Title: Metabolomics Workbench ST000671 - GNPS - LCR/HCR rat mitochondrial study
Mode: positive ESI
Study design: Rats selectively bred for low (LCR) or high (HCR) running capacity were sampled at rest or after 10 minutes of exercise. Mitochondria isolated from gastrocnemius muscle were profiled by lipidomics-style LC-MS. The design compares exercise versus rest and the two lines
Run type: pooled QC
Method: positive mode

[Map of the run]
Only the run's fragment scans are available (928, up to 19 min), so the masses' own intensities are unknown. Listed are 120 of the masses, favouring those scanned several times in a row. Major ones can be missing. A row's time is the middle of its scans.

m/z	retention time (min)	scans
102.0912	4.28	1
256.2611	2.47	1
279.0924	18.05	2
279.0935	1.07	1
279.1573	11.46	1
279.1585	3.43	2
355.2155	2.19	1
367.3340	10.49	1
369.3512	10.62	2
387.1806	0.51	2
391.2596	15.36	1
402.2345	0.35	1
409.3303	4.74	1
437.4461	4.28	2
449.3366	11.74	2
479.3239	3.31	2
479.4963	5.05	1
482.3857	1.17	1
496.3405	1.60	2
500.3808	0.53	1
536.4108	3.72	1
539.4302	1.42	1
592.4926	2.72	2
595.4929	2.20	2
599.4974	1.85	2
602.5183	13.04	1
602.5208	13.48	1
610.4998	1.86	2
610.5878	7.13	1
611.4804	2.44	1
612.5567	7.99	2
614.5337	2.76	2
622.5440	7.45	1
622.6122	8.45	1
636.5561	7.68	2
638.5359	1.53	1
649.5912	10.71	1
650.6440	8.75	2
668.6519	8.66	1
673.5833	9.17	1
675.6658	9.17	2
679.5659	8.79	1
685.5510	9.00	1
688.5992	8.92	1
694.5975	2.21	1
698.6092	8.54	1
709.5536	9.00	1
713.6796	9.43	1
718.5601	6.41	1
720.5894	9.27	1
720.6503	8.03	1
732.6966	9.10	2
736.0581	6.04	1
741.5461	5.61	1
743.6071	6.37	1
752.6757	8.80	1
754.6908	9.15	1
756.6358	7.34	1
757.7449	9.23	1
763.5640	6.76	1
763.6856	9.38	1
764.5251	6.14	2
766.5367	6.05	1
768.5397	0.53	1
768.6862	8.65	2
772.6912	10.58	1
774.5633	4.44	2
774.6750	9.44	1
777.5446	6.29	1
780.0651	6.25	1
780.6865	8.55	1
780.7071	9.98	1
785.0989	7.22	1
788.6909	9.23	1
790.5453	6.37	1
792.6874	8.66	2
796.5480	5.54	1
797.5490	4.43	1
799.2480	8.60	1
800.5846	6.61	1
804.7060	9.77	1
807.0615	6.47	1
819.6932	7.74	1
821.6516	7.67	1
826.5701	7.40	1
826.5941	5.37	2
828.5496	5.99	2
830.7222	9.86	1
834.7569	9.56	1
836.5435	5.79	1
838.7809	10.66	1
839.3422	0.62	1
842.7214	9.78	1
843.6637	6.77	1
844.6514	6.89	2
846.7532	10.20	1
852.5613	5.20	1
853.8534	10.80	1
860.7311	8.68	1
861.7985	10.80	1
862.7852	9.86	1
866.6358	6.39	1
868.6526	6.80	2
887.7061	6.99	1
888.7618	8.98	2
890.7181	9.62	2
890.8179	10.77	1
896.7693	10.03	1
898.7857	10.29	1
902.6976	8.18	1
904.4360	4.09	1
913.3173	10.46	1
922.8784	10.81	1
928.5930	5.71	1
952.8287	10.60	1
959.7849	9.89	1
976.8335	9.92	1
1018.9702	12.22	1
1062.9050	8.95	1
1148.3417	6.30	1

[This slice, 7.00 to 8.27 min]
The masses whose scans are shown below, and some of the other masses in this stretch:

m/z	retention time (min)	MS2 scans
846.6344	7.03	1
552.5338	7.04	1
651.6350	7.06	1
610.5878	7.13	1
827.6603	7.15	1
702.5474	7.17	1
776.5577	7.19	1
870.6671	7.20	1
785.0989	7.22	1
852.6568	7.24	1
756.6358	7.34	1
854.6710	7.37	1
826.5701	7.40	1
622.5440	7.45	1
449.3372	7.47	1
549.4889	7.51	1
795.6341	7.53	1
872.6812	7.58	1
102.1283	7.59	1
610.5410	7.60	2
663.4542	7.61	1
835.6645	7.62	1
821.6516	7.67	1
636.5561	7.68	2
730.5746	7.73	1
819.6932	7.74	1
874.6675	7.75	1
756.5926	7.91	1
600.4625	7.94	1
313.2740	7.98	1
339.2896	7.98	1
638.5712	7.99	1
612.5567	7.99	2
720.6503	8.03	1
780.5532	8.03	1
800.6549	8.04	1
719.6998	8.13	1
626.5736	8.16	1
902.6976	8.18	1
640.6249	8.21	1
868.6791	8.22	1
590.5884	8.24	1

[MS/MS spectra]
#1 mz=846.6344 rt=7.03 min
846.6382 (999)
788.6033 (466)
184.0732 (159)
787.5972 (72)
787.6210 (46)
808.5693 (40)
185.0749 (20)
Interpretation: Best ion formula, uncertain: C50H89NO7P+.

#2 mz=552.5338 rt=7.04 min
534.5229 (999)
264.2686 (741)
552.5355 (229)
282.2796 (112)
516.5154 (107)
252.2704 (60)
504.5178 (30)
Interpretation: Level 3: Cer 18:1;O2/17:0 | C35H69NO3 | [M+H]+. Double-bond positions are not determined.
Annotated peaks:
  552.5355: C35H70NO3+ precursor
  534.5229: C35H68NO2+
  516.5154: C35H66NO+
  282.2796: C18H36NO+
  264.2686: C18H34N+
  252.2704: C17H34N+

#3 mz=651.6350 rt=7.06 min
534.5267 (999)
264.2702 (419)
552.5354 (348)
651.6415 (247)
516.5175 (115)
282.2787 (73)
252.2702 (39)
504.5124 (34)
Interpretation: [M+NH4]+ of Cer 41:2;O2, C41H79NO3. (p = 0.91).
Annotated peaks:
  651.6415: C41H83N2O3+ precursor
  552.5354: C35H70NO3+
  534.5267: C35H68NO2+
  282.2787: C18H36NO+
  264.2702: C18H34N+

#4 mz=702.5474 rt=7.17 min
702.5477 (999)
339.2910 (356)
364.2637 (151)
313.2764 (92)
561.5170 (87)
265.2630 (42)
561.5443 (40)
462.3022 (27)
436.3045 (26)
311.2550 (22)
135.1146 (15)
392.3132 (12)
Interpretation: Ion C39H77NO7P+, likely [M+H]+ of C39H76NO7P; structure open. (p = 0.97). Class: Glycerophospholipids.
Annotated peaks:
  702.5477: C39H77NO7P+ precursor
  339.2910: C21H39O3+
  313.2764: C22H35N+•

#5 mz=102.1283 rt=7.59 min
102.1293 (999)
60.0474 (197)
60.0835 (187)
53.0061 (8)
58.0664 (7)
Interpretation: Best ion formula, uncertain: C6H16N+.

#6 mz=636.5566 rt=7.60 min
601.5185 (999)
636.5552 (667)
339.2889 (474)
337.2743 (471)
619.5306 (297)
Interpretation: diacylglycerol; DG 18:1_18:2; C39H70O5; [M+NH4]+.
Annotated peaks:
  636.5552: C39H74NO5+ precursor
  619.5306: C39H71O5+
  601.5185: C39H69O4+
  339.2889: C21H39O3+
  337.2743: C21H37O3+

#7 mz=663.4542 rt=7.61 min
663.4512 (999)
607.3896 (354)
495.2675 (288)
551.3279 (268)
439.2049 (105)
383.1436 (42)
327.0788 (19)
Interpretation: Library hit: Tris(2,4-di-tert-butylphenyl)phosphate; C42H63O4P; [M+H]+; CC(C)(C)c1ccc(OP(=O)(Oc2ccc(C(C)(C)C)cc2C(C)(C)C)Oc2ccc(C(C)(C)C)cc2C(C)(C)C)c(C(C)(C)C)c1. Belongs to Organic acids and derivatives > Organic phosphoric acids and derivatives.
Annotated peaks:
  663.4512: C42H64O4P+ precursor
  607.3896: C38H56O4P+
  551.3279: C34H48O4P+
  495.2675: C30H40O4P+
  439.2049: C26H32O4P+
  383.1436: C22H24O4P+

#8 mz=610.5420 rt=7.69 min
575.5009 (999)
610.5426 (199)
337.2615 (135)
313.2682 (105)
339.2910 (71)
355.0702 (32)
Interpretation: Ion C37H72NO5+, likely [M+NH4]+ of C37H68O5; structure open. (p = 0.81). Class: Glycerolipids.
Annotated peaks:
  610.5426: C37H72NO5+ precursor
  575.5009: C37H67O4+
  339.2910: C21H39O3+
  337.2615: C20H35NO3+•

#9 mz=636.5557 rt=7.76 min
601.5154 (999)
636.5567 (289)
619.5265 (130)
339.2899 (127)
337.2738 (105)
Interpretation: Best ion formula, uncertain: C39H74NO5+. This ion alone may not settle the call.

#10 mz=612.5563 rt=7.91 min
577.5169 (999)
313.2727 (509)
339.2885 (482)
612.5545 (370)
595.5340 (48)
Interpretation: DG 16:0_18:1, C37H70O5, [M+NH4]+; diacylglycerol by its class-specific fragments. Chain lengths come from the fragments; sn-positions and double-bond positions are open.
Annotated peaks:
  612.5545: C37H74NO5+ precursor
  595.5340: C37H71O5+
  577.5169: C37H69O4+
  339.2885: C21H39O3+
  313.2727: C19H37O3+

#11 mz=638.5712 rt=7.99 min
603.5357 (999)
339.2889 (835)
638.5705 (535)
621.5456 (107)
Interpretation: diacylglycerol; DG 18:1_18:1; C39H72O5; [M+NH4]+. Double-bond positions are not determined.
Annotated peaks:
  638.5705: C39H76NO5+ precursor
  621.5456: C39H73O5+
  603.5357: C39H71O4+
  339.2889: C21H39O3+

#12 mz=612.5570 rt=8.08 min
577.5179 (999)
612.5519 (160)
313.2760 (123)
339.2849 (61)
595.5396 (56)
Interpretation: Ion C37H74NO5+, likely [M+NH4]+ of C37H70O5; structure open. (p = 0.90). Class: Glycerolipids.
Annotated peaks:
  612.5519: C37H74NO5+ precursor
  577.5179: C37H69O4+
  313.2760: C19H37O3+

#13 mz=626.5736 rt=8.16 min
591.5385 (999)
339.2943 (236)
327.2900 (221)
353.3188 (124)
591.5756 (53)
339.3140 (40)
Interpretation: Composition C38H76NO5+; not identified further. (p = 1.00). Class: Glycerolipids.
Annotated peaks:
  591.5385: C38H71O4+
  339.2943: C24H37N+•
  327.2900: C20H39O3+

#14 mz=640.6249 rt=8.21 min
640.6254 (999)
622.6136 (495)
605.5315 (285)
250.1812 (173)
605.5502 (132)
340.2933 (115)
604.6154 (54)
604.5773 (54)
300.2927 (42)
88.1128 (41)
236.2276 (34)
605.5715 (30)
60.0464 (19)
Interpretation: Composition C40H82NO4+; not identified further. This scan alone may not settle the call.

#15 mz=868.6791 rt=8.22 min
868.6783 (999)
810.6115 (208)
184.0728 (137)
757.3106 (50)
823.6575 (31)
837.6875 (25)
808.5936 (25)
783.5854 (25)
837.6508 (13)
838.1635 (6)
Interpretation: PC 42:3, C50H94NO8P, [M+H]+; phosphatidylcholine by its class-specific fragments.
Annotated peaks:
  868.6783: C50H95NO8P+ precursor
  823.6575: C49H92O7P+
  810.6115: C47H87O8P+•
  184.0728: C5H15NO4P+

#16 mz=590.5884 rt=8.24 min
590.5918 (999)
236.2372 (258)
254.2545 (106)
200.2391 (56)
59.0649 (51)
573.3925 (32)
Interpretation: Probably Cer 39:1;O2, C39H77NO3, as [M+H-H2O]+. (p = 0.82).
Annotated peaks:
  590.5918: C39H76NO2+ precursor
  236.2372: C16H30N+

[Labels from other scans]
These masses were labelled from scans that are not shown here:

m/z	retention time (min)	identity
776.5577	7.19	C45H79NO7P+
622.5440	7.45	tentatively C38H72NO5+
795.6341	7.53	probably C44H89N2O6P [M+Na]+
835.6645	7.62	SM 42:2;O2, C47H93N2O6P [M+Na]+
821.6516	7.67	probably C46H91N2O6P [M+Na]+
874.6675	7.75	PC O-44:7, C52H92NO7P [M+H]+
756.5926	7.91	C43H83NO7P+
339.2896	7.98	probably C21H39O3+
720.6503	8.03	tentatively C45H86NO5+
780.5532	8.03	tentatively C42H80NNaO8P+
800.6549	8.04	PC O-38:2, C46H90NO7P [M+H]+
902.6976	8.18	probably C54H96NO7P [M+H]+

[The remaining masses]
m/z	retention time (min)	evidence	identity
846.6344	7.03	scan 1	tentatively C50H89NO7P+
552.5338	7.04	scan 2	Cer 18:1;O2/17:0, C35H69NO3 [M+H]+
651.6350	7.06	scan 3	Cer 41:2;O2, C41H79NO3 [M+NH4]+
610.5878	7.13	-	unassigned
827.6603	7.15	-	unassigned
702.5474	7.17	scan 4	probably C39H76NO7P [M+H]+
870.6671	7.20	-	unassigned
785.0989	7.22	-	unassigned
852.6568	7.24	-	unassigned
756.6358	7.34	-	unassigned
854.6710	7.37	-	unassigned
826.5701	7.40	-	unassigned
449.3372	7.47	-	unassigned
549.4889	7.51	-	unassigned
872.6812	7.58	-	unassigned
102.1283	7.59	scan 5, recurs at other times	tentatively C6H16N+ (perhaps background, or a peak's tail)
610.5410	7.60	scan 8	probably C37H68O5 [M+NH4]+
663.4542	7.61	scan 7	putatively Tris(2,4-di-tert-butylphenyl)phosphate, C42H63O4P [M+H]+, usually a lab contaminant
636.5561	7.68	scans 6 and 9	DG 18:1_18:2, C39H70O5 [M+NH4]+
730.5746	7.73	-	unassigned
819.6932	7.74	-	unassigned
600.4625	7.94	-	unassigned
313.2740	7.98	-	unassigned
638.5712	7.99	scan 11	DG 18:1_18:1, C39H72O5 [M+NH4]+
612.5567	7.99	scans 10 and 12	DG 16:0_18:1, C37H70O5 [M+NH4]+
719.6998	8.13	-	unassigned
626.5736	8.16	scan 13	C38H76NO5+
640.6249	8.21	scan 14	probably C40H82NO4+
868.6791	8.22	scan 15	PC 42:3, C50H94NO8P [M+H]+
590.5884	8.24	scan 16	likely Cer 39:1;O2, C39H77NO3 [M+H-H2O]+